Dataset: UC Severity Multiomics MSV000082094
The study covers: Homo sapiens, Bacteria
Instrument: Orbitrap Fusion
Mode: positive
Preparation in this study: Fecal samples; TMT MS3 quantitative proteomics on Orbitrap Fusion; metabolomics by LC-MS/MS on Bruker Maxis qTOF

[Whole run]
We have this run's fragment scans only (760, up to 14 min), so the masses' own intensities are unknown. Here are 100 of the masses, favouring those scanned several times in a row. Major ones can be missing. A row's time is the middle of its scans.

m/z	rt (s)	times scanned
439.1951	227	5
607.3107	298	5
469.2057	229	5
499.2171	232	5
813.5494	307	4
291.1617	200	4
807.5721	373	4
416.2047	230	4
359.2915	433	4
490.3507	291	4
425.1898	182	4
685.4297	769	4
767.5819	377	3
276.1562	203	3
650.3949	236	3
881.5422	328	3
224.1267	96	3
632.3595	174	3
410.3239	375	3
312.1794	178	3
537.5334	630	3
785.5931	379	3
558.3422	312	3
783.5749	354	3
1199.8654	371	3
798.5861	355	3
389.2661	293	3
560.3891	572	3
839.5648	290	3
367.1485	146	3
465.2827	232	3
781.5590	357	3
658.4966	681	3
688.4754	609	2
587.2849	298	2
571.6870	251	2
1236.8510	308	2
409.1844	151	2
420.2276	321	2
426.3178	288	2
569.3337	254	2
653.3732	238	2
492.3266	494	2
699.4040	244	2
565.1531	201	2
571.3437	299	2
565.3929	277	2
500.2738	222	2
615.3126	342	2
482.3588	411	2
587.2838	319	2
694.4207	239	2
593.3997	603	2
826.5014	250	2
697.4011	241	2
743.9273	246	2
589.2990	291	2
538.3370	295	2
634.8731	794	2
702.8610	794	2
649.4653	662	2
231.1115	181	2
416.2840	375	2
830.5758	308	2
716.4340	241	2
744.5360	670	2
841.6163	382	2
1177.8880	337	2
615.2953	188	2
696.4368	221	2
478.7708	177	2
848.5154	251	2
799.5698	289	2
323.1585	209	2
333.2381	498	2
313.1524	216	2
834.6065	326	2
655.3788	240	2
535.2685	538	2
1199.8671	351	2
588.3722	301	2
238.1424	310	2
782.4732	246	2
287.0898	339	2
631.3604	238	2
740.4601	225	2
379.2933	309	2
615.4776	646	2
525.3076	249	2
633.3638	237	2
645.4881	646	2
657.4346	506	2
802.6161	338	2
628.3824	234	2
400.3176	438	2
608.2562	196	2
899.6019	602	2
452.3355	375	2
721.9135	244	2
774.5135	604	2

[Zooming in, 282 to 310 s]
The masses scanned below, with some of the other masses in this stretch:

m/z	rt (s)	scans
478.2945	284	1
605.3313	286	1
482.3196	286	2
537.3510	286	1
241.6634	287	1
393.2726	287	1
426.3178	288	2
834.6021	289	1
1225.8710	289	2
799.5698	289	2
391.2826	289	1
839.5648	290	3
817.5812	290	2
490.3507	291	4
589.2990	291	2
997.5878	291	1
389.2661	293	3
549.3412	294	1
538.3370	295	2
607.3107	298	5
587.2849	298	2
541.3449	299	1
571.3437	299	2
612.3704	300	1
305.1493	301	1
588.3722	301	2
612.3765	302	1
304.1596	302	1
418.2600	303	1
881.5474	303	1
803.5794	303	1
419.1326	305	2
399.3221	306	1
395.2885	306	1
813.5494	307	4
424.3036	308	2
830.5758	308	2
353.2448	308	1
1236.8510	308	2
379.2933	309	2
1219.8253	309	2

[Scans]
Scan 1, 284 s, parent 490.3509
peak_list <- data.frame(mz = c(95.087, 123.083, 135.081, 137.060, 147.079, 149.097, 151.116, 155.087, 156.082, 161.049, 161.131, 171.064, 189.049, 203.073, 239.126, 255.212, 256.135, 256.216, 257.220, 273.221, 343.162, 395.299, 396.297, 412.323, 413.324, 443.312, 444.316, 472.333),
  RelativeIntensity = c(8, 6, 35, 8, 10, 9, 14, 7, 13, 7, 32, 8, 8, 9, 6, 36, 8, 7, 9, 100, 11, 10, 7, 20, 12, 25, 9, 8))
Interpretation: Fragments: 443.312 C28H43O4+, 413.324 C24H45O5+, 273.221 C19H29O+, 161.131 C12H17+, 147.079 C10H11O+, 135.081 C9H11O+. Ion formula probably C29H48NO5+. (p = 0.67).
Chance of each structure: CC(=O)OC1CCC2(C)C(CCC3C2CCC2(C)C3CC3OC4(CC(C)CO4)C(=O)C(C)C32)C1 as [M+NH4]+, p=7%; CC(=O)OC1CC(CO)CNC12OC1CC3C4CCC5CC(O)CCC5(C)C4CCC3(C)C1C2C as [M+H]+ (in silico), p=5%; CC(=O)OC1CCC2(C)C(CCC3C2CCC2(C)C3CC3OC4(OCC(C)C5OC54)C(C)C32)C1 as [M+NH4]+, p=4%; not listed, p=84%

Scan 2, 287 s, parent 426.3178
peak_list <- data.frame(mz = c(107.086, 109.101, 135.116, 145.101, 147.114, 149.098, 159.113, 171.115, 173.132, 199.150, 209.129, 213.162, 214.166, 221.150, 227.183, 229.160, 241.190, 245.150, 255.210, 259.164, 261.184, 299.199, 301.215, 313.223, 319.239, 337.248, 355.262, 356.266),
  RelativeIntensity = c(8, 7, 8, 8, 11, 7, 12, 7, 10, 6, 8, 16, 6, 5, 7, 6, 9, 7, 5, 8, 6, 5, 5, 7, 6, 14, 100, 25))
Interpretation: Assigned product ions: 355.262 C24H35O2+, 213.162 C16H21+. Tentative: cholic acid (C24H40O5, [M+NH4]+), CC(CCC(=O)O)C1CCC2C3C(O)CC4CC(O)CCC4(C)C3CC(O)C12C, or a close isomer. Belongs to Lipids and lipid-like molecules / Steroids and steroid derivatives.

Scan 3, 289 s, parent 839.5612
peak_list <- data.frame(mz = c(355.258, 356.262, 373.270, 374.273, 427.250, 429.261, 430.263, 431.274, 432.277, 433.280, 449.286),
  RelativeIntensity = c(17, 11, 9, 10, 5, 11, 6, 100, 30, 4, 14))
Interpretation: Assigned ions: 427.250 C19H39O10+, 355.258 C22H36NaO2+. The ion is C48H80NaO10+. (p = 1.00) Likely class: Steroids and steroid derivatives.

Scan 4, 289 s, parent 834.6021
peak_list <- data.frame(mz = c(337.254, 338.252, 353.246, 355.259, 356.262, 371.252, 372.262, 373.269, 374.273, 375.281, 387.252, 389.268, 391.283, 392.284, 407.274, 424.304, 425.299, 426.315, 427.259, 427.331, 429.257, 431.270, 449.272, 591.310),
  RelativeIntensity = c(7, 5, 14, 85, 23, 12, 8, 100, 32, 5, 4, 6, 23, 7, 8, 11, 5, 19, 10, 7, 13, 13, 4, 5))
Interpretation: Comes out with scan 2, and the two masses fit one molecule, C24H40O5, as [M+NH4]+ there and [2M+NH4]+ here. That would make the ion C48H84NO10+.

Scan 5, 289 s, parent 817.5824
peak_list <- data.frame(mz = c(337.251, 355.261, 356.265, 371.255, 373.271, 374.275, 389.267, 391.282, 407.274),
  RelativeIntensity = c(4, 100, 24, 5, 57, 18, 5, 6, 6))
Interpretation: Elutes with scan 2, and the two masses fit one molecule, C24H40O5, as [M+NH4]+ there and [2M+H]+ here. The ion is then C48H81O10+.

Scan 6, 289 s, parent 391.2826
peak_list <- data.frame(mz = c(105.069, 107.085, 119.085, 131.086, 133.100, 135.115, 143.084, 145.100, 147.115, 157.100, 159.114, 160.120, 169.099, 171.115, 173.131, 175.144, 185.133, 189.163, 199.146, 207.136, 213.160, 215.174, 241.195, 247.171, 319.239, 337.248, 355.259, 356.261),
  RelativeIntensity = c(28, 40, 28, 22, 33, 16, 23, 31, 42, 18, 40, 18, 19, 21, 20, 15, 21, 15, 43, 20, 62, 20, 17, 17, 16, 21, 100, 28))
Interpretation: Comes out with scan 2, and the two masses fit one molecule, C24H40O5, as [M+NH4]+ there and [M+H-H2O]+ here. That would make the ion C24H39O4+.

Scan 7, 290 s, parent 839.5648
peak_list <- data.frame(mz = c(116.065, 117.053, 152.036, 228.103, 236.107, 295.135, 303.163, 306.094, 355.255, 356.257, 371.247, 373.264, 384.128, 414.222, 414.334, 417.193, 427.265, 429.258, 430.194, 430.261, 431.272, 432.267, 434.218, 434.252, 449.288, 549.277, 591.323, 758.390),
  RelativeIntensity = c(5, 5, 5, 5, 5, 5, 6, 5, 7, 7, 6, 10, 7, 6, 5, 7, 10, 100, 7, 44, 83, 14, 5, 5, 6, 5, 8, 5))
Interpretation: Fragment formulas: 295.135 C12H23O8+, 117.053 C5H9O3+. Ion formula probably C48H80NaO10+. (p = 0.54)

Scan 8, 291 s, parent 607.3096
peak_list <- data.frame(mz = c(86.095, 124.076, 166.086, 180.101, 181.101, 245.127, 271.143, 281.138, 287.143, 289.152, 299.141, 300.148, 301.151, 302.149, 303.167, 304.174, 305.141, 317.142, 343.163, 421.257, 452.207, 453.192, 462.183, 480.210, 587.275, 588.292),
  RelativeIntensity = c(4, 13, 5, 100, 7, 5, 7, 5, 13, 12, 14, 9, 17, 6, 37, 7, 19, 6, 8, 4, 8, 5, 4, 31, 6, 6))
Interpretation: Fragment formulas: 480.210 C26H30N3O6+, 299.141 C22H19O+, 180.101 C10H14NO2+, 124.076 C7H10NO+. Likely formula C33H42N4O7 ([M+H]+, ion C33H43N4O7+). (p = 0.91) Likely class: Tetrapyrroles and derivatives.

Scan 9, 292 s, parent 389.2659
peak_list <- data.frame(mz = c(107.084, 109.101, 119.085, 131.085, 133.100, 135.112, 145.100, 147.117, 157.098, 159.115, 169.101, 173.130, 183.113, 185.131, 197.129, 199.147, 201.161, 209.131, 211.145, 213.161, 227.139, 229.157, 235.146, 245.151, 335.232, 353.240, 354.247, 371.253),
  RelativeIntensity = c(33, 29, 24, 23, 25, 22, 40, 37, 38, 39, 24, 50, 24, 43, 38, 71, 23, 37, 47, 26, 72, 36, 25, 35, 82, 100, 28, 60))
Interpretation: Mass differences fit H2O to 371.253, 3 H2O to 335.232. Fragments: 371.253 C24H35O3+, 335.232 C24H31O+, 199.147 C15H19+, 185.131 C14H17+. The ion is C24H37O4+. (p = 1.00). Likely class: Steroids and steroid derivatives.
Chance of each structure: 3-Dehydrocholic acid, CC(CCC(=O)O)C1CCC2C3C(O)CC4CC(=O)CCC4(C)C3CC(O)C12C as [M+H-H2O]+, p=15%; 3,12-Diketocholanic acid, CC(CCC(=O)O)C1CCC2C3CCC4CC(=O)CCC4(C)C3CC(=O)C12C as [M+H]+, p=7%; CC(CCC(=O)O)C1CCC2C3C(O)CC4(O)CC(O)CCC4(C)C3CC(O)C12C as [M+H-2H2O]+, p=5%; CC(CCC(=O)O)C1CCC2C3C(O)C(O)C4CC(O)CCC4(C)C3CC(O)C12C as [M+H-2H2O]+, p=4%; 1beta-Hydroxycholic acid, CC(CCC(=O)O)C1CCC2C3C(O)CC4CC(O)CC(O)C4(C)C3CC(O)C12C as [M+H-2H2O]+, p=4%; not listed, p=65%

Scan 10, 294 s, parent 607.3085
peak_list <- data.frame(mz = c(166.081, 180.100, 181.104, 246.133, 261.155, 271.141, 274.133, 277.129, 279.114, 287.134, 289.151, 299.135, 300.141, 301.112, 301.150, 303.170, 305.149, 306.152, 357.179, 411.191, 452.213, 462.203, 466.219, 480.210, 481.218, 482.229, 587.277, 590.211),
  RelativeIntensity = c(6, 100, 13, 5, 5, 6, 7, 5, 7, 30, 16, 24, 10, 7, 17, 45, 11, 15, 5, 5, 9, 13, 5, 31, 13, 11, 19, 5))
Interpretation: Fragment formulas: 480.210 C26H30N3O6+, 303.170 C17H23N2O3+, 180.100 C10H14NO2+. Likely formula C33H42N4O7 ([M+H]+, ion C33H43N4O7+). (p = 0.93) Likely class: Tetrapyrroles and derivatives.

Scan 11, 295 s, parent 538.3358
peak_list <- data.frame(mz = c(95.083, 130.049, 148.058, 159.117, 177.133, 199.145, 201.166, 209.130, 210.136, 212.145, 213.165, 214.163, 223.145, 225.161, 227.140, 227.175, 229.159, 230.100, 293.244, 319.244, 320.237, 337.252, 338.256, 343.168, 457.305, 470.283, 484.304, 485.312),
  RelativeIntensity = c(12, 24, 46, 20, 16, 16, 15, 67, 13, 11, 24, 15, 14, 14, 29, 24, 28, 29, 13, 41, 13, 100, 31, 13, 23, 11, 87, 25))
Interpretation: Peaks explained: 484.304 C29H42NO5+, 319.244 C17H35O5+, 230.100 C10H16NO5+, 229.159 C16H21O+, 209.130 C16H17+, 148.058 C5H10NO4+. C29H47NO8, [M+H]+: Glu-CA or an isomer (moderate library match). CC(CCC(=O)NC(CCC(=O)O)C(=O)O)C1CCC2C3C(O)CC4CC(O)CCC4(C)C3CC(O)C12C

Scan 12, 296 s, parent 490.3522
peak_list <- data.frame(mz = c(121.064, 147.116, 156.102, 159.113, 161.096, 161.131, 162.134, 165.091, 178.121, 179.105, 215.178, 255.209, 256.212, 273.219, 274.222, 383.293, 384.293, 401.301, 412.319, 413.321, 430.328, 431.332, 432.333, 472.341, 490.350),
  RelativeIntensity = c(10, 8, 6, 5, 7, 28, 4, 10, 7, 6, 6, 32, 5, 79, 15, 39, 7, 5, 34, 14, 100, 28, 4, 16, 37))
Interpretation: Peaks explained: 430.328 C27H44NO3+, 273.219 C19H29O+. Likely formula C29H47NO5 ([M+H]+, ion C29H48NO5+). (p = 0.94). Likely class: Steroids and steroid derivatives.
Chance of each structure for C29H47NO5 [M+H]+: CC(=O)OC1CC(CO)CNC12OC1CC3C4CCC5CC(O)CCC5(C)C4CCC3(C)C1C2C (in silico), p=15%; CC(=O)OC1CCC2(C)C(CCC3C2CCC2(C)C3CC3OC4(NCC(CO)CC4O)C(C)C32)C1 (in silico), p=3%; not listed, p=82%

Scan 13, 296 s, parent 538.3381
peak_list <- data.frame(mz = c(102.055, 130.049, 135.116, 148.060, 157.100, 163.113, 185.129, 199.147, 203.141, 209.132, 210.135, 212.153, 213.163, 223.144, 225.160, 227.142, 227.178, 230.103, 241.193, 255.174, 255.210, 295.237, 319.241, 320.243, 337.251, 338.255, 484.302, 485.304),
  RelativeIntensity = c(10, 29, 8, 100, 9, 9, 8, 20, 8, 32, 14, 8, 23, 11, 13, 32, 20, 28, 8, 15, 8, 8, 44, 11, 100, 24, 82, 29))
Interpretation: Assigned product ions: 484.302 C29H42NO5+, 230.103 C10H16NO5+, 227.142 C16H19O+, 209.132 C16H17+, 148.060 C5H10NO4+, 130.049 C5H8NO3+. Level 3: C29H47NO8 | [M+H]+ | Glu-CA or isomer | C1CC(C(C)CCC(=O)NC(CCC(=O)O)C(=O)O)C2(C)C(O)CC3C(C(O)CC4CC(O)CCC43C)C12

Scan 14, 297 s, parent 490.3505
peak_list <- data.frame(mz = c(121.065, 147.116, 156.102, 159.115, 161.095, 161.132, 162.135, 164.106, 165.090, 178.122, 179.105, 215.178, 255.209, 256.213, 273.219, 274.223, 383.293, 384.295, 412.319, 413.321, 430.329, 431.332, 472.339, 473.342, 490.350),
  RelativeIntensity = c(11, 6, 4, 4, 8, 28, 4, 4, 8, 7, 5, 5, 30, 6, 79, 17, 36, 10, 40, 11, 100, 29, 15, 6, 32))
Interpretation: Assigned ions: 430.329 C27H44NO3+, 412.319 C27H42NO2+, 273.219 C19H29O+. Likely formula C29H47NO5 ([M+H]+, ion C29H48NO5+). (p = 0.94). Likely class: Steroids and steroid derivatives.
Chance of each structure for C29H47NO5 [M+H]+: CC(=O)OC1CC(CO)CNC12OC1CC3C4CCC5CC(O)CCC5(C)C4CCC3(C)C1C2C (in silico), p=15%; CC(=O)OC1CCC2(C)C(CCC3C2CCC2(C)C3CC3OC4(NCC(CO)CC4O)C(C)C32)C1 (in silico), p=3%; not listed, p=82%

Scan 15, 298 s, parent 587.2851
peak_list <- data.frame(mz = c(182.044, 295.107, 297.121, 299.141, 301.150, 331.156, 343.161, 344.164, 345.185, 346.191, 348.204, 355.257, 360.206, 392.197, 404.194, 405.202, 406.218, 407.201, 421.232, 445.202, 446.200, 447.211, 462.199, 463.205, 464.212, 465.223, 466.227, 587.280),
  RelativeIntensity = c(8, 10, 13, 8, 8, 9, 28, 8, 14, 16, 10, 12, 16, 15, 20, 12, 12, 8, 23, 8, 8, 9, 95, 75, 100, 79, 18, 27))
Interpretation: Peaks explained: 464.212 C26H30N3O5+, 462.199 C26H28N3O5+. Likely formula C33H38N4O6 ([M+H]+, ion C33H39N4O6+). (p = 0.91) Likely class: Tetrapyrroles and derivatives.

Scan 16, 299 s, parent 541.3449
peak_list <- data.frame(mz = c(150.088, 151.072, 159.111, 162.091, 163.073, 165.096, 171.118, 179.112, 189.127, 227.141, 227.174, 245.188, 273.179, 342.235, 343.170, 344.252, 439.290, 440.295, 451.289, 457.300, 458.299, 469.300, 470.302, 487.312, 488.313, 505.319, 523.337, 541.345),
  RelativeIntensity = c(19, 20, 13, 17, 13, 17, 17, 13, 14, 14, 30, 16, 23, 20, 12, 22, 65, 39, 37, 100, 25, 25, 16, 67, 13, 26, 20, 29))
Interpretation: Mass differences fit H2O to 523.337, 3 H2O to 487.312. Peaks explained: 487.312 C28H43N2O5+, 440.295 C24H42NO6+, 227.174 C12H23N2O2+. Likely formula C28H48N2O8 ([M+H]+, ion C28H49N2O8+). (p = 0.70)

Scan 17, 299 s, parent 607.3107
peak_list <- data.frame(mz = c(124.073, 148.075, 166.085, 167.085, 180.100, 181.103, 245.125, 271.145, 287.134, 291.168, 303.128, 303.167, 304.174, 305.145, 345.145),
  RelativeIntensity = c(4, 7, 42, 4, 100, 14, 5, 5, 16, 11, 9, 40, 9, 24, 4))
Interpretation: Assigned ions: 305.145 C11H21N4O6+, 303.128 C11H19N4O6+, 291.168 C16H23N2O3+, 287.134 C11H19N4O5+, 180.100 C10H14NO2+, 166.085 C9H12NO2+. Likely formula C33H42N4O7 ([M+H]+, ion C33H43N4O7+). (p = 0.93) Likely class: Tetrapyrroles and derivatives.

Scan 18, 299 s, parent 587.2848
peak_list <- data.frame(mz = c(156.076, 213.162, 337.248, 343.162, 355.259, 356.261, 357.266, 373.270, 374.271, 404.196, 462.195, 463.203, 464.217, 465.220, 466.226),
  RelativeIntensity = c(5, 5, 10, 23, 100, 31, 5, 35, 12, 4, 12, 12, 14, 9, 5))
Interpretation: The ion is C33H39N4O6+. This scan alone may not settle the call.

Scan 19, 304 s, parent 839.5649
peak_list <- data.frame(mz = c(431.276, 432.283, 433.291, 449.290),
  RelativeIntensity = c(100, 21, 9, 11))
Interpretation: The ion is C48H80NaO10+. (p = 0.98)

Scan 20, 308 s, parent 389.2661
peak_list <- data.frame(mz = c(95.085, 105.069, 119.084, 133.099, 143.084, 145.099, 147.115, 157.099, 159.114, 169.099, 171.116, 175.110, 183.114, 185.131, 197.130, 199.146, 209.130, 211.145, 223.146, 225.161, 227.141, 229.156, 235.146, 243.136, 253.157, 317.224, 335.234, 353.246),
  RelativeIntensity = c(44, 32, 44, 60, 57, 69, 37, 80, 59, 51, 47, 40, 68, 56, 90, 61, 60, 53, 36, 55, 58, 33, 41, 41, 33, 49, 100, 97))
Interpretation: Fragment formulas: 353.246 C24H33O2+, 335.234 C24H31O+. The ion is C24H37O4+. (p = 1.00) Likely class: Steroids and steroid derivatives. May be an in-source fragment.

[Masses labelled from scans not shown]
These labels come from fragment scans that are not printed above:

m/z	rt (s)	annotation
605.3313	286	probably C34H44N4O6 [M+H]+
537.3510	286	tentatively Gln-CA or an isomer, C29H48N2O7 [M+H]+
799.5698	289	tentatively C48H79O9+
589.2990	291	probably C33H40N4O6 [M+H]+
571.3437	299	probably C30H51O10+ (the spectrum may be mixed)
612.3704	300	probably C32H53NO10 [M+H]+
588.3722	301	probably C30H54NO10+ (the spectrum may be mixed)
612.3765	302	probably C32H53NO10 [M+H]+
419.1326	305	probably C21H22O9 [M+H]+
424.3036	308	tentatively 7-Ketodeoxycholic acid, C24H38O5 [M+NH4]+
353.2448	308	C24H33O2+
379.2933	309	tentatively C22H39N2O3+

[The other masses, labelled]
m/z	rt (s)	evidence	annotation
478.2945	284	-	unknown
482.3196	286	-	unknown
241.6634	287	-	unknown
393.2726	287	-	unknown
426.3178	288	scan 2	tentatively cholic acid or an isomer, C24H40O5 [M+NH4]+
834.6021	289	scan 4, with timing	probably [2M+NH4]+ of the molecule that gives 426.3178 (tentatively cholic acid or an isomer)
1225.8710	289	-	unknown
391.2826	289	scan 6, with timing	probably [M+H-H2O]+ of the molecule that gives 426.3178 (tentatively cholic acid or an isomer)
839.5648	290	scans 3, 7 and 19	C48H80NaO10+
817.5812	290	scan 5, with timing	probably [2M+H]+ of the molecule that gives 426.3178 (tentatively cholic acid or an isomer)
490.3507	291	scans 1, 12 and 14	probably C29H47NO5 [M+H]+
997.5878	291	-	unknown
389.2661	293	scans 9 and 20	C24H37O4+
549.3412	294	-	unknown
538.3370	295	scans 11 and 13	tentatively Glu-CA or an isomer, C29H47NO8 [M+H]+
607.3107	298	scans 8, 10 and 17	probably C33H42N4O7 [M+H]+
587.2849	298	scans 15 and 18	probably C33H38N4O6 [M+H]+
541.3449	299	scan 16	probably C28H48N2O8 [M+H]+
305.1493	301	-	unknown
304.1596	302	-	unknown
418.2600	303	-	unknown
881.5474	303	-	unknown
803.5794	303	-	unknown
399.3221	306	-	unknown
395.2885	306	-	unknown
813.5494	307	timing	probably [2M+H]+ of the molecule that gives 424.3036 (tentatively 7-Ketodeoxycholic acid)
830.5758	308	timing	probably [2M+NH4]+ of the molecule that gives 424.3036 (tentatively 7-Ketodeoxycholic acid)
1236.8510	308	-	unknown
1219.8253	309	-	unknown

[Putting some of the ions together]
- At 288 s, 4 masses probably come from one molecule, tentatively cholic acid or an isomer (C24H40O5): 426.3178 [M+NH4]+, 391.2826 [M+H-H2O]+, 817.5812 [2M+H]+ and 834.6021 [2M+NH4]+.
- At 308 s, 3 masses probably come from one molecule, tentatively 7-Ketodeoxycholic acid (C24H38O5): 424.3036 [M+NH4]+, 813.5494 [2M+H]+ and 830.5758 [2M+NH4]+.